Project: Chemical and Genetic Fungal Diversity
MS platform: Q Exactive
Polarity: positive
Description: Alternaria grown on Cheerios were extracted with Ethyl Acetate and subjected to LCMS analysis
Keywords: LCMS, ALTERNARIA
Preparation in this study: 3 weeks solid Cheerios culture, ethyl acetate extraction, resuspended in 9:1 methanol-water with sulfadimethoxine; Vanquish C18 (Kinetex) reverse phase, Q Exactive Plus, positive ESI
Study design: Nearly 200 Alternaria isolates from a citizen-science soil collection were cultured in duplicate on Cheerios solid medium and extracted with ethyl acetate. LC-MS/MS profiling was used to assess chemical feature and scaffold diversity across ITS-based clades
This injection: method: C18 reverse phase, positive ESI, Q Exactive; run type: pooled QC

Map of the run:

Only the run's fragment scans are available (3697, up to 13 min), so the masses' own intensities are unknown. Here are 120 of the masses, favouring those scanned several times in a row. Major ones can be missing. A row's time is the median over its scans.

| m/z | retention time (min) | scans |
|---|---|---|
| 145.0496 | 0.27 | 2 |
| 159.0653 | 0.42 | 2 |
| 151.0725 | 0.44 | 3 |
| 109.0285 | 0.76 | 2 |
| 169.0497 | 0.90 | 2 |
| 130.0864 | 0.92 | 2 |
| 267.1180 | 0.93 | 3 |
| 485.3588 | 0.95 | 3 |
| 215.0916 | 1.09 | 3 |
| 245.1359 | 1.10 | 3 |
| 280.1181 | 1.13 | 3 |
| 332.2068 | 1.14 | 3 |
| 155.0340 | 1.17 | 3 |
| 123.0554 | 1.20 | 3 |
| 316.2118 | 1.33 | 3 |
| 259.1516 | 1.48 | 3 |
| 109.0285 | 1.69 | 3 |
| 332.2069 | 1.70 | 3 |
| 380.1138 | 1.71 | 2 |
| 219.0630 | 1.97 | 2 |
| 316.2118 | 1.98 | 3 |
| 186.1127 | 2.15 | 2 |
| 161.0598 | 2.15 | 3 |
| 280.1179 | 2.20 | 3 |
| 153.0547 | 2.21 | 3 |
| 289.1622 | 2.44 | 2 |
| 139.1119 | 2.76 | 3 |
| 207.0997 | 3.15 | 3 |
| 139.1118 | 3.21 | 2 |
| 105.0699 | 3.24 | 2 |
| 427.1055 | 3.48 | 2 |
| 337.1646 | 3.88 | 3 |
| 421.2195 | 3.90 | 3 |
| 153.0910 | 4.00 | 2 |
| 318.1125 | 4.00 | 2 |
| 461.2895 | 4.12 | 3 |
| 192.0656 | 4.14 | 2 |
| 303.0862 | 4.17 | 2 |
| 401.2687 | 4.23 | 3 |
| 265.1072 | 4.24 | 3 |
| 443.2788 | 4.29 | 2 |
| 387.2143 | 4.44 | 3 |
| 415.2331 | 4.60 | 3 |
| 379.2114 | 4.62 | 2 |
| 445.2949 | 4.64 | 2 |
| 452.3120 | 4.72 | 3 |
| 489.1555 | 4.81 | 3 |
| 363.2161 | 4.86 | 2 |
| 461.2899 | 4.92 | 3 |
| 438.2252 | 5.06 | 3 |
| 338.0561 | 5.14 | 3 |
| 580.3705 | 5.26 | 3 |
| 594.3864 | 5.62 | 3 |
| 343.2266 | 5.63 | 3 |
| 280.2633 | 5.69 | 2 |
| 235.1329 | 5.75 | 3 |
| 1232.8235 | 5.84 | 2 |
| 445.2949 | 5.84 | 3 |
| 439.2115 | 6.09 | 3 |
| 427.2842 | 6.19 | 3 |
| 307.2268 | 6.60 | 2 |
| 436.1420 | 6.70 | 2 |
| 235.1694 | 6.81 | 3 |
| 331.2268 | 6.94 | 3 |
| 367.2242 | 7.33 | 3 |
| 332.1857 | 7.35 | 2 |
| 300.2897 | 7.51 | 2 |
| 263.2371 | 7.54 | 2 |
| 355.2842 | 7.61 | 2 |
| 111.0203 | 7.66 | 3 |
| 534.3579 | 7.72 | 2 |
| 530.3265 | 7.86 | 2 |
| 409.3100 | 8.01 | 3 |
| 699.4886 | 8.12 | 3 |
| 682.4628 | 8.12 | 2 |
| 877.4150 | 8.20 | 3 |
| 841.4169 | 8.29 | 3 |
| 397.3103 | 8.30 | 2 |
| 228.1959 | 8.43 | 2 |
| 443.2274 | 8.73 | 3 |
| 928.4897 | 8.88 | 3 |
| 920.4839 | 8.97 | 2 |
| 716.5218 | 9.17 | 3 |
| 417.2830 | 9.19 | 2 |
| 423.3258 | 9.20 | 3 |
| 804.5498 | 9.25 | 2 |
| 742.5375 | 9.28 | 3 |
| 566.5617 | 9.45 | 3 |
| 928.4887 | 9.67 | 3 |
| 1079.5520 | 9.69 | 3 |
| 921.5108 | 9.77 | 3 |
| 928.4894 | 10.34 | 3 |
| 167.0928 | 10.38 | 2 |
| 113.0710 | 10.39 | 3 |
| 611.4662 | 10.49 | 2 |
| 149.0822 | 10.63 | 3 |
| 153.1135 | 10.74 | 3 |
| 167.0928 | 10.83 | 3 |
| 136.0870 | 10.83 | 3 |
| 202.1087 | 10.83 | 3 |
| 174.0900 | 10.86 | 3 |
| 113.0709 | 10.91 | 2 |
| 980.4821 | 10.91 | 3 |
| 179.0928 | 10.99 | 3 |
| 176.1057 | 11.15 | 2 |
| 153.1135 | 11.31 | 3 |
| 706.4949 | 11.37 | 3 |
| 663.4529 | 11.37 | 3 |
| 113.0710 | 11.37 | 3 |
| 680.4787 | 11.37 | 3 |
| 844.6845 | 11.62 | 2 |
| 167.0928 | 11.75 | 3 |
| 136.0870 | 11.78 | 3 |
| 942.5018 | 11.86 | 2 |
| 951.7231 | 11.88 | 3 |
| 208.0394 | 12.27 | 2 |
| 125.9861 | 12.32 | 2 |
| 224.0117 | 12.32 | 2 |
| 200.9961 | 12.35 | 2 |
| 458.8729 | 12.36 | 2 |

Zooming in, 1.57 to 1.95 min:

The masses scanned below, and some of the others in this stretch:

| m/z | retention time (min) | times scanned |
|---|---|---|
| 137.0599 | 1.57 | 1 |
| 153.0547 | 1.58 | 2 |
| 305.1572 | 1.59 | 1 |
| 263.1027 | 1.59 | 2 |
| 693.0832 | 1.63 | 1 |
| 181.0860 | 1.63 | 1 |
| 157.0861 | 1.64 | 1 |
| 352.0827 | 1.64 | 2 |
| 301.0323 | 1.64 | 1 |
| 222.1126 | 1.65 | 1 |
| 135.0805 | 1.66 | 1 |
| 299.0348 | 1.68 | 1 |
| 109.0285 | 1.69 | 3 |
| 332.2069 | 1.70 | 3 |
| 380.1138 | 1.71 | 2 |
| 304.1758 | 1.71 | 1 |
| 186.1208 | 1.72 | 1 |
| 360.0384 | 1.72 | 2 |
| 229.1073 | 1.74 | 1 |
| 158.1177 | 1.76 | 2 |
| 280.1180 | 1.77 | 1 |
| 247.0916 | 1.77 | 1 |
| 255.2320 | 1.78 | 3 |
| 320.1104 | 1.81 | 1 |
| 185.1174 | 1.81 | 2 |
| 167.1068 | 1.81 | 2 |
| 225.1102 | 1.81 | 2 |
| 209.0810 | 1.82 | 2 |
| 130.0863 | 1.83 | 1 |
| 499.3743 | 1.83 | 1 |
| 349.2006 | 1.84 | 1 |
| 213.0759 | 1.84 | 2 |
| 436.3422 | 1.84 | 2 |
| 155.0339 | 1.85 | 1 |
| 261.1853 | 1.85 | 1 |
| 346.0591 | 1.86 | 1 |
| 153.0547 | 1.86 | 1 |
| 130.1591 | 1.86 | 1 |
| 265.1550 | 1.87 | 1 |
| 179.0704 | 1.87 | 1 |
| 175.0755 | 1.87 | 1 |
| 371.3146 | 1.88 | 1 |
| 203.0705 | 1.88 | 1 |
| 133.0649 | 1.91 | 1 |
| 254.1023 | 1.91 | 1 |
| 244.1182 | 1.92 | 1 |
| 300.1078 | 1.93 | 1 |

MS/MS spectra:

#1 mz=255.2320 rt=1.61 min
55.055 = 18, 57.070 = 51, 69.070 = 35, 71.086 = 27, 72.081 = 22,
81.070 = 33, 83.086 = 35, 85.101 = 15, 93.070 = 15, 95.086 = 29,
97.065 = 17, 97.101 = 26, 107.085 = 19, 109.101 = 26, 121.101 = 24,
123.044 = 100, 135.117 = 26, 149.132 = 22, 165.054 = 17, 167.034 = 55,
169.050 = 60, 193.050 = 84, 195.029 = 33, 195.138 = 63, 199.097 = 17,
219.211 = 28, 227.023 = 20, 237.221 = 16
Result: The ion is C16H31O2+.

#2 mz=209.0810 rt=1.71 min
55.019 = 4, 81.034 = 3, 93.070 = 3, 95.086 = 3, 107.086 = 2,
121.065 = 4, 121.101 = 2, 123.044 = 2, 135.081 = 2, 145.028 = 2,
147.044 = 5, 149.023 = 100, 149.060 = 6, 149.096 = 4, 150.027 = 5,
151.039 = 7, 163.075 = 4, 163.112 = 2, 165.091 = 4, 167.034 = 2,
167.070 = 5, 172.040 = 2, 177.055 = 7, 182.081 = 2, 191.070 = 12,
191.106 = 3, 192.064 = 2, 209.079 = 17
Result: The ion is C11H13O4+. Confidence 1.00.
Peak formulas, by exact mass:
- 121.065 C8H9O+ (C3H4O3 lost)
- 147.044 C9H7O2+ (C2H6O2 lost)
- 149.023 C8H5O3+ (C3H8O lost)
- 149.060 C9H9O2+ (C2H4O2 lost)
- 151.039 C8H7O3+ (C3H6O lost)
- 165.091 C10H13O2+ (CO2 lost)
- 167.070 C9H11O3+ (C2H2O lost)
- 177.055 C10H9O3+ (CH4O lost)
- 191.070 C11H11O3+ (H2O lost)
- 209.079 C11H13O4+ (precursor)

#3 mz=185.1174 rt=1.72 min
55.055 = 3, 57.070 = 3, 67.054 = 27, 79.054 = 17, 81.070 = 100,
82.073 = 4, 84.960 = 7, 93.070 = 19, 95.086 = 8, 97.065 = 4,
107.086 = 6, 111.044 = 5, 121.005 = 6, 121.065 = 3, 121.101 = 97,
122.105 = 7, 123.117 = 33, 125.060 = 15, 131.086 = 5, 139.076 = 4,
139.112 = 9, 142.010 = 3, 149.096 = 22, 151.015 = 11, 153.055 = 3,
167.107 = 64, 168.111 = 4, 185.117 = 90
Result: C10H17O3+; most likely C10H16O3 as [M+H]+. No structure assigned. Confidence 0.94.
Peak formulas, by exact mass:
- 67.054 C5H7+
- 79.054 C6H7+
- 81.070 C6H9+
- 93.070 C7H9+ (C3H8O3 lost)
- 95.086 C7H11+ (C3H6O3 lost)
- 97.065 C6H9O+ (C4H8O2 lost)
- 107.086 C8H11+ (C2H6O3 lost)
- 111.044 C6H7O2+ (C4H10O lost)
- 121.101 C9H13+ (CH2O2 + H2O lost)
- 123.117 C9H15+ (CH2O3 lost)
- 125.060 C7H9O2+ (C3H8O lost)
- 131.086 C10H11+ (3 H2O lost)
- 139.076 C8H11O2+ (C2H6O lost)
- 139.112 C9H15O+ (CH2O2 lost)
- 149.096 C10H13O+ (2 H2O lost)
- 167.107 C10H15O2+ (H2O lost)
- 185.117 C10H17O3+ (precursor)

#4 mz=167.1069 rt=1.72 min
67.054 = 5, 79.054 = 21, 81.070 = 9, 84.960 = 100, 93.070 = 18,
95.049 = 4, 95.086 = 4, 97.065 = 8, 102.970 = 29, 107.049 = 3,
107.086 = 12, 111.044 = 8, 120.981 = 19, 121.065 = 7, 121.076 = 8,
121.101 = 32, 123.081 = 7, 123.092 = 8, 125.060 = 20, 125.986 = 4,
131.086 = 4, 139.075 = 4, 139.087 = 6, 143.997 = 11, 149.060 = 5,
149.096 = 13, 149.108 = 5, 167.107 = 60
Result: C10H15O2+; most likely C10H14O2 as [M+H]+. No structure assigned.

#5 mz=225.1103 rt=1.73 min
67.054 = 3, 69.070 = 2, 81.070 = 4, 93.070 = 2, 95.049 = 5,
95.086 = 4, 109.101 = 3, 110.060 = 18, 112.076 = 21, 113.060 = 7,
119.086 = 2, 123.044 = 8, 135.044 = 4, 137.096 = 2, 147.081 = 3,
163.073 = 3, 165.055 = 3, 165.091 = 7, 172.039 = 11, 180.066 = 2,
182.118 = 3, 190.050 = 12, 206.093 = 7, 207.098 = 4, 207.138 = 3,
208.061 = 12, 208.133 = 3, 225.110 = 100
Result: Tentative composition C10H18NaO4+. A better scan would help confirm this.

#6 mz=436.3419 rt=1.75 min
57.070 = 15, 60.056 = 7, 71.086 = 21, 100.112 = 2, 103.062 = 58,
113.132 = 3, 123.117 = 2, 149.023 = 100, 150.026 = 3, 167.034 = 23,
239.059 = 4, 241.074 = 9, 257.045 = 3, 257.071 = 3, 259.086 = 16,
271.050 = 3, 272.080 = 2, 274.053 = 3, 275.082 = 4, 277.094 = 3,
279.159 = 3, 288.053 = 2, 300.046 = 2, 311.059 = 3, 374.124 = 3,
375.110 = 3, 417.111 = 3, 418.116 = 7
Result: The ion is C26H46NO4+. A better scan would help confirm this. Confidence 0.93.
Peak formulas, by exact mass:
- 57.070 C4H9+
- 71.086 C5H11+
- 149.023 C8H5O3+
- 167.034 C8H7O4+

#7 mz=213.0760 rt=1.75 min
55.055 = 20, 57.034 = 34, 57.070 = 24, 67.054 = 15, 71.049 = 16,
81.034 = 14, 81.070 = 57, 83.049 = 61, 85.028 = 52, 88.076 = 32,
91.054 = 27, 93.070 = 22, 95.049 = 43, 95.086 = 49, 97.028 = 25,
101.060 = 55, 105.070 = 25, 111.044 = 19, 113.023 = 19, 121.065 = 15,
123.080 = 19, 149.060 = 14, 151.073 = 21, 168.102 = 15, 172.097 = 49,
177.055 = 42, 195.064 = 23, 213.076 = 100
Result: Precursor loses H2O to 195.064, 2 H2O to 177.055, CH2O2 + H2O to 149.060, C5H8O4 to 81.034. Small ions: 123.080 C8H11O+, 121.065 C8H9O+, 113.023 C5H5O3+, 111.044 C6H7O2+, 105.070 C8H9+, 101.060 C5H9O2+, 97.028 C5H5O2+, 95.086 C7H11+, 95.049 C6H7O+, 93.070 C7H9+, 91.054 C7H7+, 85.028 C4H5O2+, 83.049 C5H7O+, 81.070 C6H9+, 81.034 C5H5O+, 71.049 C4H7O+, 67.054 C5H7+, 57.070 C4H9+, 57.034 C3H5O+, 55.055 C4H7+. Formula: undetermined. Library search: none.

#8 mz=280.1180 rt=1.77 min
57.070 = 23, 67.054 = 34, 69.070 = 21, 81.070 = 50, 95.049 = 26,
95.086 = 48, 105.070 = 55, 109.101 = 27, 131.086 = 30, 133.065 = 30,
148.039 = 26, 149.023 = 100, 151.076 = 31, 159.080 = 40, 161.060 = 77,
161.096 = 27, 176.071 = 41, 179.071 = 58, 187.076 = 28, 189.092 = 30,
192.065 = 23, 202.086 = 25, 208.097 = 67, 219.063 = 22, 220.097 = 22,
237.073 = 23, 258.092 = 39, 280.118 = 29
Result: C14H18NO5+; most likely C14H17NO5 as [M+H]+. No structure assigned. Confidence 0.75.
Ranked candidates for C14H17NO5 [M+H]+:
- 43% C=C1C(O)C2(C(=O)N1OC)C(=CCC)C=CC(=O)C2O
- 7% CCC=C1C=CC(=O)C(O)C12C(=O)N(OC)C1(C)OC21
- 50% none of these
Peak formulas, by exact mass:
- 57.070 C4H9+
- 67.054 C5H7+
- 69.070 C5H9+
- 81.070 C6H9+
- 95.049 C6H7O+
- 95.086 C7H11+
- 105.070 C8H9+
- 109.101 C8H13+
- 131.086 C10H11+
- 133.065 C9H9O+
- 148.039 C8H6NO2+
- 149.023 C8H5O3+
- 151.076 C9H11O2+
- 159.080 C11H11O+
- 161.060 C10H9O2+
- 161.096 C11H13O+
- 176.071 C10H10NO2+
- 179.071 C10H11O3+
- 187.076 C12H11O2+ (C2H7NO3 lost)
- 189.092 C12H13O2+ (C2H5NO3 lost)
- 192.065 C10H10NO3+ (C4H8O2 lost)
- 202.086 C12H12NO2+ (C2H6O3 lost)
- 208.097 C11H14NO3+ (C3H4O2 lost)
- 220.097 C12H14NO3+ (C2H4O2 lost)
- 280.118 C14H18NO5+ (precursor)

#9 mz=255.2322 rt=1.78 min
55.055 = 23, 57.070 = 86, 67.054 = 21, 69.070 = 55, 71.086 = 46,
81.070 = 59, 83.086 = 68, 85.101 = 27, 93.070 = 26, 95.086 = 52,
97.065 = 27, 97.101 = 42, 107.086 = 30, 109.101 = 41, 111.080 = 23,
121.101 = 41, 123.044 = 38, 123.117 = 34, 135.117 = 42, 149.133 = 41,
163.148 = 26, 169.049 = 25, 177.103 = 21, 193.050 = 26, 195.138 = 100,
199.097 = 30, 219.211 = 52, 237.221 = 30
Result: The ion is C16H31O2+. Confidence 1.00.
Peak formulas, by exact mass:
- 55.055 C4H7+
- 57.070 C4H9+
- 67.054 C5H7+
- 69.070 C5H9+
- 71.086 C5H11+
- 81.070 C6H9+
- 83.086 C6H11+
- 85.101 C6H13+
- 93.070 C7H9+
- 95.086 C7H11+
- 97.065 C6H9O+
- 97.101 C7H13+
- 107.086 C8H11+
- 109.101 C8H13+
- 111.080 C7H11O+
- 121.101 C9H13+
- 123.117 C9H15+
- 135.117 C10H15+
- 219.211 C16H27+ (2 H2O lost)
- 237.221 C16H29O+ (H2O lost)

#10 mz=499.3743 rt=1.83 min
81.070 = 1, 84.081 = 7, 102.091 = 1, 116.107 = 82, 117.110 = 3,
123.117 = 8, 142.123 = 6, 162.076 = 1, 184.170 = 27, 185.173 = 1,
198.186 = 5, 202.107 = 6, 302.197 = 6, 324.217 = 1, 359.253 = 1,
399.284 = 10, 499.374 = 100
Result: C27H51N2O6+; most likely C27H50N2O6 as [M+H]+. No structure assigned. Confidence 0.93.
Peak formulas, by exact mass:
- 84.081 C5H10N+
- 116.107 C6H14NO+
- 123.117 C9H15+
- 142.123 C8H16NO+
- 184.170 C11H22NO+
- 198.186 C12H24NO+
- 202.107 C9H16NO4+
- 302.197 C15H28NO5+
- 399.284 C21H39N2O5+
- 499.374 C27H51N2O6+ (precursor)

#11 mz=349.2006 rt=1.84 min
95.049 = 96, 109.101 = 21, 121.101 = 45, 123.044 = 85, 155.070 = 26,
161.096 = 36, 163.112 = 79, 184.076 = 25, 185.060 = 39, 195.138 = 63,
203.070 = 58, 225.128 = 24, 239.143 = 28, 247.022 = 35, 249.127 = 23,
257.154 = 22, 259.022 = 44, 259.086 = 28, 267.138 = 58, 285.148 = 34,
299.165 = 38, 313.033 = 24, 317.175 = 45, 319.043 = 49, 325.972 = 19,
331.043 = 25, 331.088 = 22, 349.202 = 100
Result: C20H29O5+; most likely C20H28O5 as [M+H]+. No structure assigned. Confidence 0.85.
Peak formulas, by exact mass:
- 95.049 C6H7O+
- 109.101 C8H13+
- 121.101 C9H13+
- 123.044 C7H7O2+
- 155.070 C8H11O3+
- 161.096 C11H13O+
- 163.112 C11H15O+
- 185.060 C12H9O2+
- 195.138 C12H19O2+
- 203.070 C12H11O3+
- 239.143 C17H19O+
- 249.127 C18H17O+
- 257.154 C17H21O2+ (C3H8O3 lost)
- 267.138 C18H19O2+
- 285.148 C18H21O3+
- 299.165 C19H23O3+
- 317.175 C19H25O4+ (CH4O lost)
- 349.202 C20H29O5+ (precursor)

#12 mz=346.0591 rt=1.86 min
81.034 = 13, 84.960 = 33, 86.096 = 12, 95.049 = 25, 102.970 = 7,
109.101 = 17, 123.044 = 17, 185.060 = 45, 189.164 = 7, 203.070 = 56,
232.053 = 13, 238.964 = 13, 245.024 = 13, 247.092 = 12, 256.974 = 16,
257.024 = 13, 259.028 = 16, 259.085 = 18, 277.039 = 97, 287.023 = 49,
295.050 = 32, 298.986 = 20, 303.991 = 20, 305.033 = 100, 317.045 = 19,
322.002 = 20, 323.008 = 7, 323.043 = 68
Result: Small ions: 123.044 C7H7O2+, 109.101 C8H13+, 95.049 C6H7O+, 86.096 C5H12N+, 81.034 C5H5O+. Formula: undetermined. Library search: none.

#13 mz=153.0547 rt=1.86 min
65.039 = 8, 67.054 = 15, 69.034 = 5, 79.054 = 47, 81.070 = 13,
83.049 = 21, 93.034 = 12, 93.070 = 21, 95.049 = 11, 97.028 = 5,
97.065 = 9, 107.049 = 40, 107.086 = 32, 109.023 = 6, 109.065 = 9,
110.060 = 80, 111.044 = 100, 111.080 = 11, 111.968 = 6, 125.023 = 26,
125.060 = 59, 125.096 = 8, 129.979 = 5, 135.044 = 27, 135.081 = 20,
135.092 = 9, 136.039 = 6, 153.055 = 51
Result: The ion is C8H9O3+. Confidence 1.00.
Peak formulas, by exact mass:
- 65.039 C5H5+ (C3H4O3 lost)
- 67.054 C5H7+ (C3H2O3 lost)
- 69.034 C4H5O+ (C4H4O2 lost)
- 79.054 C6H7+ (C2H2O3 lost)
- 81.070 C6H9+ (C2O3 lost)
- 83.049 C5H7O+ (C3H2O2 lost)
- 93.034 C6H5O+ (C2H4O2 lost)
- 95.049 C6H7O+ (C2H2O2 lost)
- 97.028 C5H5O2+ (C3H4O lost)
- 97.065 C6H9O+ (C2O2 lost)
- 107.049 C7H7O+ (CH2O2 lost)
- 109.065 C7H9O+ (CO2 lost)
- 111.044 C6H7O2+ (C2H2O lost)
- 125.023 C6H5O3+ (C2H4 lost)
- 125.060 C7H9O2+ (CO lost)
- 135.044 C8H7O2+ (H2O lost)
- 153.055 C8H9O3+ (precursor)

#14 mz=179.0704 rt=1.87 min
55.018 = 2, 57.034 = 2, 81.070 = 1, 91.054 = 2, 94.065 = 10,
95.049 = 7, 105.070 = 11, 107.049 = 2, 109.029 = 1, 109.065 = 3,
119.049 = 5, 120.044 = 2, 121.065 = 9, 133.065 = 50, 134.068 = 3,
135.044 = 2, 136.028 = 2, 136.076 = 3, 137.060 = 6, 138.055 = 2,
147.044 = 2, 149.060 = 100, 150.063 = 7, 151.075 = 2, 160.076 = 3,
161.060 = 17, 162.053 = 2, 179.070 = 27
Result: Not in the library, but it fragments like Vanillin (COc1cc(C=O)ccc1O) offset by +26.0157 = +C2H2. That gives C10H10O3 ([M+H]+). The link is tentative.
Peak formulas, by exact mass:
- 55.018 C3H3O+
- 57.034 C3H5O+
- 91.054 C7H7+ (C3H4O3 lost)
- 95.049 C6H7O+ (C4H4O2 lost)
- 105.070 C8H9+ (C2H2O3 lost)
- 107.049 C7H7O+ (C3H4O2 lost)
- 109.029 C6H5O2+ (C4H6O lost)
- 121.065 C8H9O+ (C2H2O2 lost)
- 133.065 C9H9O+ (CH2O2 lost)
- 135.044 C8H7O2+ (C2H4O lost)
- 137.060 C8H9O2+ (C2H2O lost)
- 149.060 C9H9O2+ (CH2O lost)
- 161.060 C10H9O2+ (H2O lost)
- 179.070 C10H11O3+ (precursor)

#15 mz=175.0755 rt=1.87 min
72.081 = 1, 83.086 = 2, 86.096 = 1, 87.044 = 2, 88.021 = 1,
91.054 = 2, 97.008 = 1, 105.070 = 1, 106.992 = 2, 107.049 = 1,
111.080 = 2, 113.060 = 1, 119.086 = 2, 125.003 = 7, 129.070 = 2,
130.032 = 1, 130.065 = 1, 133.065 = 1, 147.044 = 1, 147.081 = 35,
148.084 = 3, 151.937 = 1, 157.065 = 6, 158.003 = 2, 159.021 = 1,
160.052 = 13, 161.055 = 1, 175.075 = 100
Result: The ion is C11H11O2+. May be an in-source fragment. Confidence 1.00.
Peak formulas, by exact mass:
- 87.044 C4H7O2+ (C7H4 lost)
- 91.054 C7H7+ (C4H4O2 lost)
- 119.086 C9H11+ (C2O2 lost)
- 129.070 C10H9+ (CH2O2 lost)
- 147.044 C9H7O2+ (C2H4 lost)
- 147.081 C10H11O+ (CO lost)
- 157.065 C11H9O+ (H2O lost)
- 160.052 C10H8O2+•
- 175.075 C11H11O2+ (precursor)

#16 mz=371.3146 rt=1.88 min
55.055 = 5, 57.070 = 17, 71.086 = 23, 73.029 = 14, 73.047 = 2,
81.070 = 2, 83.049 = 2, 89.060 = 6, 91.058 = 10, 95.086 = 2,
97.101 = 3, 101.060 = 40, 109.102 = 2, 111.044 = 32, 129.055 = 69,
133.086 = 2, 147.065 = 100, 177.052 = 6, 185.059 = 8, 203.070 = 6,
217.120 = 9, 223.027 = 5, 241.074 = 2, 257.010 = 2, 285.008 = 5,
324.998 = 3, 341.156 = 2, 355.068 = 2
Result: [M+H]+ of C22H42O4. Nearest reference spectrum Di(2-ethylhexyl) adipate, CCCCC(CC)COC(=O)CCCCC(=O)OCC(CC)CCCC; the fit is partial, so an isomer is as likely. (Fatty Acyls).
Peak formulas, by exact mass:
- 55.055 C4H7+
- 57.070 C4H9+
- 71.086 C5H11+
- 101.060 C5H9O2+
- 111.044 C6H7O2+
- 129.055 C6H9O3+
- 147.065 C6H11O4+

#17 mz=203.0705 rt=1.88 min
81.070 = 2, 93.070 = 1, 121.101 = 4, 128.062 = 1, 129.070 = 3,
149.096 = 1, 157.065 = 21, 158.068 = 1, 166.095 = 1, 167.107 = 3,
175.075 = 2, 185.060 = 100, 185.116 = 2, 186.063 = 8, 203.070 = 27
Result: The ion is C12H11O3+. Confidence 1.00.
Peak formulas, by exact mass:
- 157.065 C11H9O+ (CH2O2 lost)
- 185.060 C12H9O2+ (H2O lost)
- 203.070 C12H11O3+ (precursor)

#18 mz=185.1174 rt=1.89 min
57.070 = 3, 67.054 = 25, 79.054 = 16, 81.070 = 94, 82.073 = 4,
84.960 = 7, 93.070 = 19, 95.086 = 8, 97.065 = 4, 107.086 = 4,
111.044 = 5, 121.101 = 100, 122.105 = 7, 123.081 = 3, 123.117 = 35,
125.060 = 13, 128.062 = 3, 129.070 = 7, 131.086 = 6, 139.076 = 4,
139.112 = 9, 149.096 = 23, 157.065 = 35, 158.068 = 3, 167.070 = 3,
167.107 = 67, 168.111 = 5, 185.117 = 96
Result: C10H17O3+; most likely C10H16O3 as [M+H]+. No structure assigned. Confidence 0.94.
Peak formulas, by exact mass:
- 67.054 C5H7+
- 79.054 C6H7+
- 81.070 C6H9+
- 93.070 C7H9+ (C3H8O3 lost)
- 95.086 C7H11+ (C3H6O3 lost)
- 97.065 C6H9O+ (C4H8O2 lost)
- 107.086 C8H11+ (C2H6O3 lost)
- 111.044 C6H7O2+ (C4H10O lost)
- 121.101 C9H13+ (CH2O2 + H2O lost)
- 123.117 C9H15+ (CH2O3 lost)
- 125.060 C7H9O2+ (C3H8O lost)
- 131.086 C10H11+ (3 H2O lost)
- 139.112 C9H15O+ (CH2O2 lost)
- 149.096 C10H13O+ (2 H2O lost)
- 167.107 C10H15O2+ (H2O lost)
- 185.117 C10H17O3+ (precursor)

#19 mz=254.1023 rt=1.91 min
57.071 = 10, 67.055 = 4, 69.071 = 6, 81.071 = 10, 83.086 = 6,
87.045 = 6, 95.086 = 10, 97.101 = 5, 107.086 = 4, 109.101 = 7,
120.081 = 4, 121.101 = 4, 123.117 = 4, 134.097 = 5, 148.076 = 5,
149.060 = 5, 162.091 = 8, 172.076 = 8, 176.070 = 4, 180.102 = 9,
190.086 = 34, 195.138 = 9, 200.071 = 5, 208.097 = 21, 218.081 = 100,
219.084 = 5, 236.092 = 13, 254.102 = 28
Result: The ion is C12H16NO5+. Confidence 1.00.
Ranked candidates for C12H15NO5 [M+H]+:
- 12% O=Cc1ccc2n1CC1(CC(O)C(O)CO1)OC2
- 88% none of these
Peak formulas, by exact mass:
- 67.055 C5H7+
- 69.071 C5H9+
- 81.071 C6H9+
- 83.086 C6H11+
- 87.045 C4H7O2+
- 95.086 C7H11+
- 97.101 C7H13+
- 107.086 C8H11+
- 109.101 C8H13+
- 120.081 C8H10N+
- 121.101 C9H13+
- 134.097 C9H12N+
- 148.076 C9H10NO+
- 149.060 C9H9O2+
- 162.091 C10H12NO+ (C2H4O4 lost)
- 172.076 C11H10NO+
- 176.070 C10H10NO2+ (C2H6O3 lost)
- 180.102 C10H14NO2+ (C2H2O3 lost)
- 190.086 C11H12NO2+ (CH2O2 + H2O lost)
- 200.071 C12H10NO2+ (3 H2O lost)
- 208.097 C11H14NO3+ (CH2O2 lost)
- 218.081 C12H12NO3+ (2 H2O lost)
- 236.092 C12H14NO4+ (H2O lost)
- 254.102 C12H16NO5+ (precursor)

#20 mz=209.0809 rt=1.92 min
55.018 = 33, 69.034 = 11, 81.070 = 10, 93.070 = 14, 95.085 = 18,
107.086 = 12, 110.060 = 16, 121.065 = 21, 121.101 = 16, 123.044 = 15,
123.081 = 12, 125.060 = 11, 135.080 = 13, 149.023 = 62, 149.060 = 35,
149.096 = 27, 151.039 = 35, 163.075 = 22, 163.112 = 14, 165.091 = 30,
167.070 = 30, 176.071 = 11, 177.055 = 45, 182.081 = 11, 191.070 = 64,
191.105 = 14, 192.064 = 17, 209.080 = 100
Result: The ion is C11H13O4+. Confidence 1.00.
Peak formulas, by exact mass:
- 55.018 C3H3O+
- 69.034 C4H5O+
- 81.070 C6H9+
- 93.070 C7H9+
- 95.085 C7H11+
- 107.086 C8H11+
- 121.065 C8H9O+ (C3H4O3 lost)
- 121.101 C9H13+ (C2O4 lost)
- 123.044 C7H7O2+ (C4H6O2 lost)
- 123.081 C8H11O+ (C3H2O3 lost)
- 125.060 C7H9O2+ (C4H4O2 lost)
- 135.080 C9H11O+ (C2H2O3 lost)
- 149.023 C8H5O3+ (C3H8O lost)
- 149.060 C9H9O2+ (C2H4O2 lost)
- 151.039 C8H7O3+ (C3H6O lost)
- 163.075 C10H11O2+ (CH2O2 lost)
- 165.091 C10H13O2+ (CO2 lost)
- 167.070 C9H11O3+ (C2H2O lost)
- 177.055 C10H9O3+ (CH4O lost)
- 191.070 C11H11O3+ (H2O lost)
- 209.080 C11H13O4+ (precursor)

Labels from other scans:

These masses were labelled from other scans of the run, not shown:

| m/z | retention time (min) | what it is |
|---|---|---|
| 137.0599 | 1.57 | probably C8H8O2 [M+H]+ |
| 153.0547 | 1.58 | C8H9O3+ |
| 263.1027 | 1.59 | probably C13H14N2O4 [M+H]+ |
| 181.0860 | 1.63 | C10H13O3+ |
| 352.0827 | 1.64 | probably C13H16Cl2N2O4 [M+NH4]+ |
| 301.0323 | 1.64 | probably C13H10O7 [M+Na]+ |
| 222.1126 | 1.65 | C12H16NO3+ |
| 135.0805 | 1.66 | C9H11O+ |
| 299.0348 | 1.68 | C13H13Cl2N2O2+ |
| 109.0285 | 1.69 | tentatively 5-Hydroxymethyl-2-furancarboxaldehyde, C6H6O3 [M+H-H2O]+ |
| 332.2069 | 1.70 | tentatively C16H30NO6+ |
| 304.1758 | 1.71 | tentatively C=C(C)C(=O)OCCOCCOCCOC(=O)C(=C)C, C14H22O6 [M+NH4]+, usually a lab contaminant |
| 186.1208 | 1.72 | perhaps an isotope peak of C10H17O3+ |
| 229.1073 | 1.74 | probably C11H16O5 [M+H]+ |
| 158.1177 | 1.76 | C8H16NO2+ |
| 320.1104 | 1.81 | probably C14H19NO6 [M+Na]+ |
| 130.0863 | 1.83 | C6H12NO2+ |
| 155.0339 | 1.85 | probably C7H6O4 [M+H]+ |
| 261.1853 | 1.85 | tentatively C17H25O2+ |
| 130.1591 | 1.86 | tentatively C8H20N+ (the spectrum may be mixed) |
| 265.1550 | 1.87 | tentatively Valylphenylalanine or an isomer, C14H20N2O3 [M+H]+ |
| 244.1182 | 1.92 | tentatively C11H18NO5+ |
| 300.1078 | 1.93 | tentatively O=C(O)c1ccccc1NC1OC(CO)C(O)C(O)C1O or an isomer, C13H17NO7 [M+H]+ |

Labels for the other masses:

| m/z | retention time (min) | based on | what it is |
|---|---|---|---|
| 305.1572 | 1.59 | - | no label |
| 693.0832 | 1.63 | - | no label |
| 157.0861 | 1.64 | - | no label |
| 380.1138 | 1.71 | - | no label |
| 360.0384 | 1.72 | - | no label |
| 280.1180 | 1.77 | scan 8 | probably C14H17NO5 [M+H]+ |
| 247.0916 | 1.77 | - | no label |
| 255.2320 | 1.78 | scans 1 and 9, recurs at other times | probably C16H31O2+ (perhaps background, or a peak's tail) |
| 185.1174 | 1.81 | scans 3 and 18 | probably C10H16O3 [M+H]+ |
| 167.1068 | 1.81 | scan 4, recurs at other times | probably C10H14O2 [M+H]+ (perhaps background, or a peak's tail) |
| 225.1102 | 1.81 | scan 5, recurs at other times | tentatively C10H18NaO4+ (perhaps background, or a peak's tail) |
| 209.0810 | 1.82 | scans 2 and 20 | C11H13O4+ |
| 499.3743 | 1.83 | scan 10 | probably C27H50N2O6 [M+H]+ |
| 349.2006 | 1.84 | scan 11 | probably C20H28O5 [M+H]+ |
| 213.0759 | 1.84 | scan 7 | no label |
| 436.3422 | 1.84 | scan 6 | probably C26H46NO4+ |
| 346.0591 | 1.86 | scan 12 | no label |
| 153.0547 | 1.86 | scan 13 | C8H9O3+ |
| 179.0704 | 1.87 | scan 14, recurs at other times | probably C10H10O3 [M+H]+ (perhaps background, or a peak's tail) |
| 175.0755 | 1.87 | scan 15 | C11H11O2+ |
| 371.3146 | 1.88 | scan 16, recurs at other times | tentatively Di(2-ethylhexyl) adipate or an isomer, C22H42O4 [M+H]+, usually a lab contaminant (perhaps background, or a peak's tail) |
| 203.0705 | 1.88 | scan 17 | C12H11O3+ |
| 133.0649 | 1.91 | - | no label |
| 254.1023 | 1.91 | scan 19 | C12H16NO5+ |